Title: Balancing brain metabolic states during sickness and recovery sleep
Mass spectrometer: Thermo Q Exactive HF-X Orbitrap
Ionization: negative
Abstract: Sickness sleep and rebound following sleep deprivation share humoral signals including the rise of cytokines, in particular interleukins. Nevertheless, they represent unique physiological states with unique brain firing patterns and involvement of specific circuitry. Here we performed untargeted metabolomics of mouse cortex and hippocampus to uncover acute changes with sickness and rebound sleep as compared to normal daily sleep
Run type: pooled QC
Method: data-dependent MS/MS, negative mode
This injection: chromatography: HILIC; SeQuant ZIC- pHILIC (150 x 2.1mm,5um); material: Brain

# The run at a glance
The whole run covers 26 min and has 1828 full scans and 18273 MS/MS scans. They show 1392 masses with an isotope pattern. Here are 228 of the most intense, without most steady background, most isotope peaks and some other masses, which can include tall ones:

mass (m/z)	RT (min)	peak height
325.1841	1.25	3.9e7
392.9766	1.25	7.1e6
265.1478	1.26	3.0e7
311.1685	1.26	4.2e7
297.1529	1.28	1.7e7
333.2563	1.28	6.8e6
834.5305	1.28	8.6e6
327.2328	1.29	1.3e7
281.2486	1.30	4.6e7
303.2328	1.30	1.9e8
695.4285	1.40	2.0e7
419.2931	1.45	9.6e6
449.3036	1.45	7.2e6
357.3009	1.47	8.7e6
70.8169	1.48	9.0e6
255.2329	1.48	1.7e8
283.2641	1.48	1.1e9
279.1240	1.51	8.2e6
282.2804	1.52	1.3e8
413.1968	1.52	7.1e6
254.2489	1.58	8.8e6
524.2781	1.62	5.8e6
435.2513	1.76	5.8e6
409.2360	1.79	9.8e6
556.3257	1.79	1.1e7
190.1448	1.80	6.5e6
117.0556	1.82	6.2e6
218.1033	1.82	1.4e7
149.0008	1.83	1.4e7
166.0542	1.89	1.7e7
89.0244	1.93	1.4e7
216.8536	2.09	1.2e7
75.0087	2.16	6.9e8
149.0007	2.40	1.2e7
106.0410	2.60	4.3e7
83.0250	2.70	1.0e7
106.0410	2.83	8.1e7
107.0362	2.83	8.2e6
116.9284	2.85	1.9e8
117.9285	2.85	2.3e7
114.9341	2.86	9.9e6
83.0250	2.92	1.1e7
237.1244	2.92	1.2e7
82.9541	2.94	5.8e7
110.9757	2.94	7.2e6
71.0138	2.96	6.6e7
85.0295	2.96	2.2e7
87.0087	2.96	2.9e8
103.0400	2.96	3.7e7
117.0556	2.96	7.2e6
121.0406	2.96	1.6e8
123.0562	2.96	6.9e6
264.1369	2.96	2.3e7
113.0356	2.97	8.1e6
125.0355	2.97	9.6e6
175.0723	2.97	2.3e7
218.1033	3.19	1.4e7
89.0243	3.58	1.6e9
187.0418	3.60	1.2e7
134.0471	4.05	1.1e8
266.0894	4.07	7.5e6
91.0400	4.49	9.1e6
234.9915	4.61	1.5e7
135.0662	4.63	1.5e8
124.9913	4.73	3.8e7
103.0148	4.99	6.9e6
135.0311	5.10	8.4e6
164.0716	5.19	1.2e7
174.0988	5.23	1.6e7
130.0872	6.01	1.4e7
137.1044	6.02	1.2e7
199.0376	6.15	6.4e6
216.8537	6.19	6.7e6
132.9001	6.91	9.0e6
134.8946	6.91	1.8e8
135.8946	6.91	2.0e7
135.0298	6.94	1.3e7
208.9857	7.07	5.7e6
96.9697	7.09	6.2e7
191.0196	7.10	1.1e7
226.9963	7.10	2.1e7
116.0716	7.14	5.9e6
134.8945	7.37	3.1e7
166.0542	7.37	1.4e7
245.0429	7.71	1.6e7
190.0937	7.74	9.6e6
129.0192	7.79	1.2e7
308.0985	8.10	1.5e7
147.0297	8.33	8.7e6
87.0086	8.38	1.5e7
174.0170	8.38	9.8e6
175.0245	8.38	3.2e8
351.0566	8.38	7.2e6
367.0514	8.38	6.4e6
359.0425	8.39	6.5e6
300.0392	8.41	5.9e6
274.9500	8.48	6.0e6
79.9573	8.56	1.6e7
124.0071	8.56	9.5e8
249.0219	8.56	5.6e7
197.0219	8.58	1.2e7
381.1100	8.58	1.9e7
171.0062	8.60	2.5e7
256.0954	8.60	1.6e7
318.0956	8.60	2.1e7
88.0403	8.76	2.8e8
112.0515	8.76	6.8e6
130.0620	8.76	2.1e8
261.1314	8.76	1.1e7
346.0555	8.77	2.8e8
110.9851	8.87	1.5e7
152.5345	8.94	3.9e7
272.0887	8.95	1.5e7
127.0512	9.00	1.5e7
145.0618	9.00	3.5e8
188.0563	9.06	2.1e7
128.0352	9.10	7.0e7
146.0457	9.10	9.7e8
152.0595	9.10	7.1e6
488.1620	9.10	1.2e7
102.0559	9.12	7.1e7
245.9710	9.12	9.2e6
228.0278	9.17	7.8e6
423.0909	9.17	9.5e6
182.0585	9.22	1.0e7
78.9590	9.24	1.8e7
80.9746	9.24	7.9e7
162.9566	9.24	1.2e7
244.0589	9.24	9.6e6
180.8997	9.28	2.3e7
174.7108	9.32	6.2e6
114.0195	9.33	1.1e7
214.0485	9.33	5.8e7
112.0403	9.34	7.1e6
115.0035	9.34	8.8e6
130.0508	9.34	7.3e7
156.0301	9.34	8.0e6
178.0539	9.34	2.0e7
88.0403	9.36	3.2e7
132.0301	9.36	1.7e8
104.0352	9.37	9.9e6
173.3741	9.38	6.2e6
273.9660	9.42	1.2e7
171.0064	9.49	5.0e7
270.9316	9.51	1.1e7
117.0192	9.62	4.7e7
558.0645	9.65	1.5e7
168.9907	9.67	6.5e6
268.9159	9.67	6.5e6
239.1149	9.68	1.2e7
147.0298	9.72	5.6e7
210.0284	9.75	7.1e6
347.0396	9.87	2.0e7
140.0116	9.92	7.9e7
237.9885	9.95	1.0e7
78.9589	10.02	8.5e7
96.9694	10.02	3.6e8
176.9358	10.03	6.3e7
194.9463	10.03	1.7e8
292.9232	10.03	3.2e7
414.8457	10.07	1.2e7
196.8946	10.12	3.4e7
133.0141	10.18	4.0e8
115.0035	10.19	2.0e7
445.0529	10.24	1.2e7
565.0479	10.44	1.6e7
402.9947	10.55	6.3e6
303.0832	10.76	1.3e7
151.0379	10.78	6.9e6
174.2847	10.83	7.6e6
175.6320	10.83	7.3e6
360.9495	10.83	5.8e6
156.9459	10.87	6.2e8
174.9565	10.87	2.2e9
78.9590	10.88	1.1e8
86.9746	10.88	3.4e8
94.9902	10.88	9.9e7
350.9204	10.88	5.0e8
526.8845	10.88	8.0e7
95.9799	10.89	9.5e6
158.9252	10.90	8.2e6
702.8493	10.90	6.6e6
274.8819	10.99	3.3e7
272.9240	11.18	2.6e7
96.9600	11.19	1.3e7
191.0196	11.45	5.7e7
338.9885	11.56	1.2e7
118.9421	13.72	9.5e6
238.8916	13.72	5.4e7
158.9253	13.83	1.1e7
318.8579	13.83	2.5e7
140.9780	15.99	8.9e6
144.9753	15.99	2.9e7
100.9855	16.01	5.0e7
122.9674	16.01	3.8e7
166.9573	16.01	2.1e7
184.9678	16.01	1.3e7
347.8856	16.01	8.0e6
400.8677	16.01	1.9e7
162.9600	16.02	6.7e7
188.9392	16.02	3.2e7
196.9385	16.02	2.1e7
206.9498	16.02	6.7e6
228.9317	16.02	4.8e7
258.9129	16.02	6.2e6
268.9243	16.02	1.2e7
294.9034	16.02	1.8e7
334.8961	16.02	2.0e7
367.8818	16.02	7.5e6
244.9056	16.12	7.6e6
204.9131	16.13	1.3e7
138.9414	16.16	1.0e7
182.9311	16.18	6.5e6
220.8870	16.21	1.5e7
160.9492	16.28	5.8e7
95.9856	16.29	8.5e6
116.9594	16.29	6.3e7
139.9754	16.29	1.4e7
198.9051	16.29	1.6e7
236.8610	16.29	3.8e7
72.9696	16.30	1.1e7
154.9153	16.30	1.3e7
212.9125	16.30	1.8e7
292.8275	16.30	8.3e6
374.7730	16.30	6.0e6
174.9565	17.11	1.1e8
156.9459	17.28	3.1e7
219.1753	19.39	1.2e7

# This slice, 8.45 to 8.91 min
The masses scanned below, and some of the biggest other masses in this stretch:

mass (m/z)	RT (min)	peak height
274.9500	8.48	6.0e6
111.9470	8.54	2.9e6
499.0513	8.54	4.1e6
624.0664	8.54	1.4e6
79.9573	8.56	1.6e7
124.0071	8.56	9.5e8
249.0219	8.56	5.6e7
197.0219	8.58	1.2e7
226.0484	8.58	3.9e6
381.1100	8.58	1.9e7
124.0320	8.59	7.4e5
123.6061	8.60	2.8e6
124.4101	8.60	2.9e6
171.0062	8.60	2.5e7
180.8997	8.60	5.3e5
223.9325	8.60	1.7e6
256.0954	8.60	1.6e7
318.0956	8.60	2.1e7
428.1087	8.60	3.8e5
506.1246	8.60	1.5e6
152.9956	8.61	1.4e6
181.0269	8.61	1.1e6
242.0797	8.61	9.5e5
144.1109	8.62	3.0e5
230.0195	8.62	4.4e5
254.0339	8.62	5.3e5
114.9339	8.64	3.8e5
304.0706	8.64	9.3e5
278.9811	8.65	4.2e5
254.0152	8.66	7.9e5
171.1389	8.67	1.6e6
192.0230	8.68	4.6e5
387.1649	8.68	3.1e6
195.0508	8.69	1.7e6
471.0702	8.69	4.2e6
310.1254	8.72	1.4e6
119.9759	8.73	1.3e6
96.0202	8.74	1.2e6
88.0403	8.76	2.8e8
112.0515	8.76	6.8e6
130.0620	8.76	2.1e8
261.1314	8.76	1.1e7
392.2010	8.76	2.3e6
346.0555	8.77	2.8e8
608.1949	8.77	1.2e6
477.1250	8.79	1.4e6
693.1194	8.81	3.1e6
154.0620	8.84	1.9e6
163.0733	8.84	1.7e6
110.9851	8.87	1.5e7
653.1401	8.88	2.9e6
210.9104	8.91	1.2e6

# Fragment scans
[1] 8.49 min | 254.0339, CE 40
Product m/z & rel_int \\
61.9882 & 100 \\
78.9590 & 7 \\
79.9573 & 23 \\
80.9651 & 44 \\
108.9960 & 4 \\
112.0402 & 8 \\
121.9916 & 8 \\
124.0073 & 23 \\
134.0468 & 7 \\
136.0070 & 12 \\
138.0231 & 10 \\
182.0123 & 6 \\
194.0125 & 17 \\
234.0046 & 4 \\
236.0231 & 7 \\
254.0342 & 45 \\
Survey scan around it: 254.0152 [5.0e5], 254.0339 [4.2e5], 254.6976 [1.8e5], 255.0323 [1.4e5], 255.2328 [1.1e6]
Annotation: Ion formula probably C7H12NO7S-. (p = 0.73) The spectrum may be mixed.
Annotated peaks:
- 80.9651: HO3S-
- 108.9960: C2H5O3S-
- 112.0402: C5H6NO2-
- 121.9916: C2H4NO3S-
- 124.0073: C2H6NO3S-
- 136.0070: C3H6NO3S-
- 138.0231: C3H8NO3S-
- 182.0123: C4H8NO5S- (C3H4O2 lost)
- 194.0125: C5H8NO5S- (C2H4O2 lost)
- 236.0231: C7H10NO6S- (H2O lost)
- 254.0342: precursor

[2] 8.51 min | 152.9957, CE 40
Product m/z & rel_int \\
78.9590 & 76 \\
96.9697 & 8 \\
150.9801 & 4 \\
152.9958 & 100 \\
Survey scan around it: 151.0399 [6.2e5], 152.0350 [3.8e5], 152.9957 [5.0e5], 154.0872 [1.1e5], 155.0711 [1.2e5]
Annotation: Reads as inorganic or metal-containing ion. (p = 0.80)

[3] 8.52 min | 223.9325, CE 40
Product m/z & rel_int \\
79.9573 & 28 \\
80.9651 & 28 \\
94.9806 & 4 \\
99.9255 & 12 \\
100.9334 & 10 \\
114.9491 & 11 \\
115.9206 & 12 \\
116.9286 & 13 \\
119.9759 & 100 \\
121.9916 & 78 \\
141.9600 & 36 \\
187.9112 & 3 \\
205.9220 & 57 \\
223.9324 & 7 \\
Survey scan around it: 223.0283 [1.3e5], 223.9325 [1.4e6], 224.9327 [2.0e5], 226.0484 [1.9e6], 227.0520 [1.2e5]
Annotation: Reads as inorganic or metal-containing ion. (p = 0.80)

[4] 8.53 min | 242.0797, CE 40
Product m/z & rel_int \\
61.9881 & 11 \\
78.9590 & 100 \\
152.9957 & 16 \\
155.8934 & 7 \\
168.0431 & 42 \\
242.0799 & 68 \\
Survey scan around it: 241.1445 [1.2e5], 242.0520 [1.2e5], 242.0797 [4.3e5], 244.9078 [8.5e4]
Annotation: Ion formula C7H17NO6P-; adduct and structure open. (p = 1.00).
Annotated peaks:
- 78.9590: O3P-
- 152.9957: C3H6O5P- (C4H11NO lost)
- 168.0431: C4H11NO4P- (C3H6O2 lost)
- 242.0799: precursor

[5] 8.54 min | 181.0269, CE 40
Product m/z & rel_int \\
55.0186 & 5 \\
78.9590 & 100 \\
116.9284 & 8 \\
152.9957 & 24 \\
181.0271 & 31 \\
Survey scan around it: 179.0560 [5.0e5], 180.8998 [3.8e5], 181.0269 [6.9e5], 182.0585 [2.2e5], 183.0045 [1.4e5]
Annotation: C5H10O5P-; most likely C5H11O5P as [M-H]-. No structure assigned. (p = 0.86).
Structure candidates for C5H11O5P [M-H]-, most likely first:
- ethyl oxiran-2-ylmethyl hydrogen phosphate, CCOP(=O)(O)OCC1CO1, p=0.37
- CCOP1(=O)OCC(CO)O1 (in silico), p=0.04
- not listed, p=0.59
Annotated peaks:
- 55.0186: C3H3O-
- 78.9590: O3P-
- 152.9957: C3H6O5P- (C2H4 lost)
- 181.0271: precursor

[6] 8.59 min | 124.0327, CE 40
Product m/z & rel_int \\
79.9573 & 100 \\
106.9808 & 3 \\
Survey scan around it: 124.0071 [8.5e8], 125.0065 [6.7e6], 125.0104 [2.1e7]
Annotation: Reads as inorganic or metal-containing ion. (p = 0.80) The spectrum may be mixed.

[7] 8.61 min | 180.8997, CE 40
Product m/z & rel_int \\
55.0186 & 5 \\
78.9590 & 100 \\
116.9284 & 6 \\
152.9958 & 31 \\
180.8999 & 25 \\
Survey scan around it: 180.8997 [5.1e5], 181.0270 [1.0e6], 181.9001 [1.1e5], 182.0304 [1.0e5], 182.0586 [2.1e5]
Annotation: Reads as inorganic or metal-containing ion. A better scan would help confirm this. (p = 0.78) The spectrum may be mixed.

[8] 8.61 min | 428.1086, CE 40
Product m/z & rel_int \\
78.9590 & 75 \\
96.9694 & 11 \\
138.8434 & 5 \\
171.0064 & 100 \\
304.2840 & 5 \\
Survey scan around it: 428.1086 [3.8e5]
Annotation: Tentative formulas, best first: C11H28NO12P2-, score 0.16.

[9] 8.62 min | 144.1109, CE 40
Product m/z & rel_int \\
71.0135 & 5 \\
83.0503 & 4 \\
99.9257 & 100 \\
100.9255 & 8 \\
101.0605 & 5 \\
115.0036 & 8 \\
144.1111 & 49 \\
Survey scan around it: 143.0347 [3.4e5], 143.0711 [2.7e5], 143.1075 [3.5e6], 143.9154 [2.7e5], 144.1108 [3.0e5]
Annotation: Not annotated.

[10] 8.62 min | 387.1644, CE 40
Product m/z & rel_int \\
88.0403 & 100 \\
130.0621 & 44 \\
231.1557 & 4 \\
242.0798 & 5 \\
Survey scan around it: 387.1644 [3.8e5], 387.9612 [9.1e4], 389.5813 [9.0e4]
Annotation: Tentative formulas, best first: C12H28N4O8P-, score 0.31.

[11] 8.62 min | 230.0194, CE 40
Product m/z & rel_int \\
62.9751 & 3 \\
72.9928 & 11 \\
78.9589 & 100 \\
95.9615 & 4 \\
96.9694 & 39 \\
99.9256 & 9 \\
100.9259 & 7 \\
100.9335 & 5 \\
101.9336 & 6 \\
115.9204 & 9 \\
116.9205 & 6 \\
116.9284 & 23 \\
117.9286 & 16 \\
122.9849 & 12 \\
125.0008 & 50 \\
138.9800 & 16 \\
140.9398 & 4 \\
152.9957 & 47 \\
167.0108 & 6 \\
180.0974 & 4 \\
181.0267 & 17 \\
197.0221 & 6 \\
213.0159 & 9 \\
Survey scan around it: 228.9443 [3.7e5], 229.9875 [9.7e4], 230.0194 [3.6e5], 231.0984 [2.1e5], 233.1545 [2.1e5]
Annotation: Reads as inorganic or metal-containing ion. (p = 0.80)

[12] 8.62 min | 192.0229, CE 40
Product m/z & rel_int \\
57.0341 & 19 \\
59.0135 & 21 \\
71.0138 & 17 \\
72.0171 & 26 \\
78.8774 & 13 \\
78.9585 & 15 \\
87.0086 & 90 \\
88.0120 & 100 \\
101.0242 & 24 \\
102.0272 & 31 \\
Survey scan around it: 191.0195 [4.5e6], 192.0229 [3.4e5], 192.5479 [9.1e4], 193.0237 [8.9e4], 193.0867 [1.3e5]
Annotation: Ion formula C6H7O7-; adduct and structure open. The selected precursor is its M+1 isotope peak.

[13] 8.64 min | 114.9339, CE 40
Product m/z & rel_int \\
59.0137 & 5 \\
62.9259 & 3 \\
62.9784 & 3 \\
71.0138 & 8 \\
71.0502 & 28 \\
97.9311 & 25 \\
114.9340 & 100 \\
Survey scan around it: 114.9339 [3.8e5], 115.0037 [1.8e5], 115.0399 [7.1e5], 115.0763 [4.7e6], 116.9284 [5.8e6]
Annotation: Unknown. The spectrum may be mixed.

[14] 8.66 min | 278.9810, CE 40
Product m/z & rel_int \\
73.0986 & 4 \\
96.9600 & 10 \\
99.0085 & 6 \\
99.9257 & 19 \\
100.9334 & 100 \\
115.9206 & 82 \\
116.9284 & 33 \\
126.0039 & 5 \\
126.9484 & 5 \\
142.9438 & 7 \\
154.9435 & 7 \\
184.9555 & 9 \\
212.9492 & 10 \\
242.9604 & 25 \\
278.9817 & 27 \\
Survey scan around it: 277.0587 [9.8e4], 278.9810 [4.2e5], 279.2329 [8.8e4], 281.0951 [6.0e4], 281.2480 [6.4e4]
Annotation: Reads as inorganic or metal-containing ion. (p = 0.80)

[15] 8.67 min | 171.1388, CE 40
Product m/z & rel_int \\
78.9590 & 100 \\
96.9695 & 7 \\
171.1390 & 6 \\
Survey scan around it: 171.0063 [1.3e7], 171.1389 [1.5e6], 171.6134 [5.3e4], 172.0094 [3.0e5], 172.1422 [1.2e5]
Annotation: C10H19O2-; most likely C10H20O2 as [M-H]-. No structure assigned. Some main peaks are unassigned, so the spectrum may be mixed. The spectrum may be mixed.

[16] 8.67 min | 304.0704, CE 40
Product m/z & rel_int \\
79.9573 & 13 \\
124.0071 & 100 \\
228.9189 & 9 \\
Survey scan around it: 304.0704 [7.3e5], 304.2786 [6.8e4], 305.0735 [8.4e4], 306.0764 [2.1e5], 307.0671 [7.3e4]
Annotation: Mass differences fit C6H12O6 to 124.0071. Tentative formulas, best first: C8H18NO9S-, score 0.16.

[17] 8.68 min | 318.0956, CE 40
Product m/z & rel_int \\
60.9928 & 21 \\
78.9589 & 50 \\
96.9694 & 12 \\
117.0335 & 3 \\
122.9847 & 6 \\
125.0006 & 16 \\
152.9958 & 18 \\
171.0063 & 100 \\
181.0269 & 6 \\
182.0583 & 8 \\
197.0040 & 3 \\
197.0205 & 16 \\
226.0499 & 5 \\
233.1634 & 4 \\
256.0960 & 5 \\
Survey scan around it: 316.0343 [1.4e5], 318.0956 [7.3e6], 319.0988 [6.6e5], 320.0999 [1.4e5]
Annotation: Tentative formulas, best first: C9H21NO9P-, score 0.85. Under C9H21NO9P-: fragments: 256.0960 C8H19NO6P-, 182.0583 C5H13NO4P-, 181.0269 C5H10O5P-, 171.0063 C3H8O6P-, 152.9958 C3H6O5P-, 125.0006 C2H6O4P-, 122.9847 C2H4O4P-, 96.9694 H2O4P-, 78.9589 O3P-, 60.9928 CHO3-.

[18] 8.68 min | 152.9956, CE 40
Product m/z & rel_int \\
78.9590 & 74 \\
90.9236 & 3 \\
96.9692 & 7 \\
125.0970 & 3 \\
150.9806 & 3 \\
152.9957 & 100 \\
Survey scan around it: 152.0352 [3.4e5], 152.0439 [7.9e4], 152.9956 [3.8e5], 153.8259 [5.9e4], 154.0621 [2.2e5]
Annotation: Elutes with scan 4, which has this ion among its fragments, so it may be a piece broken off in the ion source. From this scan alone: Reads as inorganic or metal-containing ion. (p = 0.80)

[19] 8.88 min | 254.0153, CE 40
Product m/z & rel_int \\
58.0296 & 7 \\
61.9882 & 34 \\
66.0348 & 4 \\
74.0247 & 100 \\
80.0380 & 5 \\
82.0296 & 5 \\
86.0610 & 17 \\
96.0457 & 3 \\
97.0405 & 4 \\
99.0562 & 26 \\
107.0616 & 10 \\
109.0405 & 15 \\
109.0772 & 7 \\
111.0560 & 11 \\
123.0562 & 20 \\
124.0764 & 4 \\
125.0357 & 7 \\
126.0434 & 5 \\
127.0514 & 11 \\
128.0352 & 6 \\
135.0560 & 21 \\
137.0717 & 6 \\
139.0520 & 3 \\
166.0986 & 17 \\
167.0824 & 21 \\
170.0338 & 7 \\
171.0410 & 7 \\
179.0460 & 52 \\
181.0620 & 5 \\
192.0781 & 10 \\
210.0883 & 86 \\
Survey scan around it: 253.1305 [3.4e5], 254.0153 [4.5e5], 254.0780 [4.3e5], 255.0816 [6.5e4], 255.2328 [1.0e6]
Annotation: No confident match or formula. The spectrum may be mixed.

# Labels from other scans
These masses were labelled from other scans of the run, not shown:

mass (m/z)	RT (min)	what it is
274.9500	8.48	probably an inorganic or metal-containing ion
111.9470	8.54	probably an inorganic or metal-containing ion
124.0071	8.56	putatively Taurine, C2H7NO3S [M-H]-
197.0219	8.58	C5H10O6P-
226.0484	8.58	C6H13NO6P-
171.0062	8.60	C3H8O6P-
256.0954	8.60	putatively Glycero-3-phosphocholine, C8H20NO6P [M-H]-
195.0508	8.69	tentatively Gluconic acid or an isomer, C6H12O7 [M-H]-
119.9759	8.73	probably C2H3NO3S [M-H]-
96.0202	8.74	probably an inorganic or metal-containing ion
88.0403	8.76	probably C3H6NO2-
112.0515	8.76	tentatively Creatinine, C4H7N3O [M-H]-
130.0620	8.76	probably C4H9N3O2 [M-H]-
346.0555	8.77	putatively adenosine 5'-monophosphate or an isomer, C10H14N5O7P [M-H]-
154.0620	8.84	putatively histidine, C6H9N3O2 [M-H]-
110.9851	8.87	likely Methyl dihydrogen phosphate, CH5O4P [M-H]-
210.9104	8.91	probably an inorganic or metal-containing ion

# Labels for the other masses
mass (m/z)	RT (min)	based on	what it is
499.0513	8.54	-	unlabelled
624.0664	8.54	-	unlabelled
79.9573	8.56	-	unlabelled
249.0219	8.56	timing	probably [2M-H]- of the molecule that gives 124.0071 (putatively Taurine)
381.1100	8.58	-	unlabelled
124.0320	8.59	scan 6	probably an inorganic or metal-containing ion
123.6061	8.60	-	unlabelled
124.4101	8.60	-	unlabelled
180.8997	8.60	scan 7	probably an inorganic or metal-containing ion
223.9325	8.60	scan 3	probably an inorganic or metal-containing ion
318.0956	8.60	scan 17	unlabelled
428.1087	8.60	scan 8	unlabelled
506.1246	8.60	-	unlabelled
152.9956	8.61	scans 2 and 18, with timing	probably an in-source fragment of the molecule that gives 242.0797 (C7H17NO6P-)
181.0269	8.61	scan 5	probably C5H11O5P [M-H]-
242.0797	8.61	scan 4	C7H17NO6P-
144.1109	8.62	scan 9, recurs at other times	unlabelled (perhaps background, or a peak's tail)
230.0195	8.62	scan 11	probably an inorganic or metal-containing ion
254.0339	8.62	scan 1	tentatively C7H12NO7S- (the spectrum may be mixed)
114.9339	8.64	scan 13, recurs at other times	unlabelled (perhaps background, or a peak's tail)
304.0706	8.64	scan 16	unlabelled
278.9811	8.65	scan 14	probably an inorganic or metal-containing ion
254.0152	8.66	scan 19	unlabelled
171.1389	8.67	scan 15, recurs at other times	probably C10H20O2 [M-H]- (the spectrum may be mixed) (perhaps background, or a peak's tail)
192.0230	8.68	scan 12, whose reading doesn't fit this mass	unlabelled
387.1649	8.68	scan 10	unlabelled
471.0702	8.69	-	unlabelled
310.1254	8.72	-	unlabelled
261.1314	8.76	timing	probably [2M-H]- of the molecule that gives 130.0620 (C4H9N3O2)
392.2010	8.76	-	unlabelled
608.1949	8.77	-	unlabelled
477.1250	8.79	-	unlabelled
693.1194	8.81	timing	probably [2M-H]- of the molecule that gives 346.0555 (putatively adenosine 5'-monophosphate or an isomer)
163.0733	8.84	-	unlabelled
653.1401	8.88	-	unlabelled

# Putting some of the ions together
- At 8.56 min, 2 masses probably come from one molecule, putatively Taurine (C2H7NO3S): 124.0071 [M-H]- and 249.0219 [2M-H]-.
- At 8.76 min, 2 masses probably come from one molecule, C4H9N3O2: 130.0620 [M-H]- and 261.1314 [2M-H]-.
- At 8.77 min, 2 masses probably come from one molecule, putatively adenosine 5'-monophosphate or an isomer (C10H14N5O7P): 346.0555 [M-H]- and 693.1194 [2M-H]-.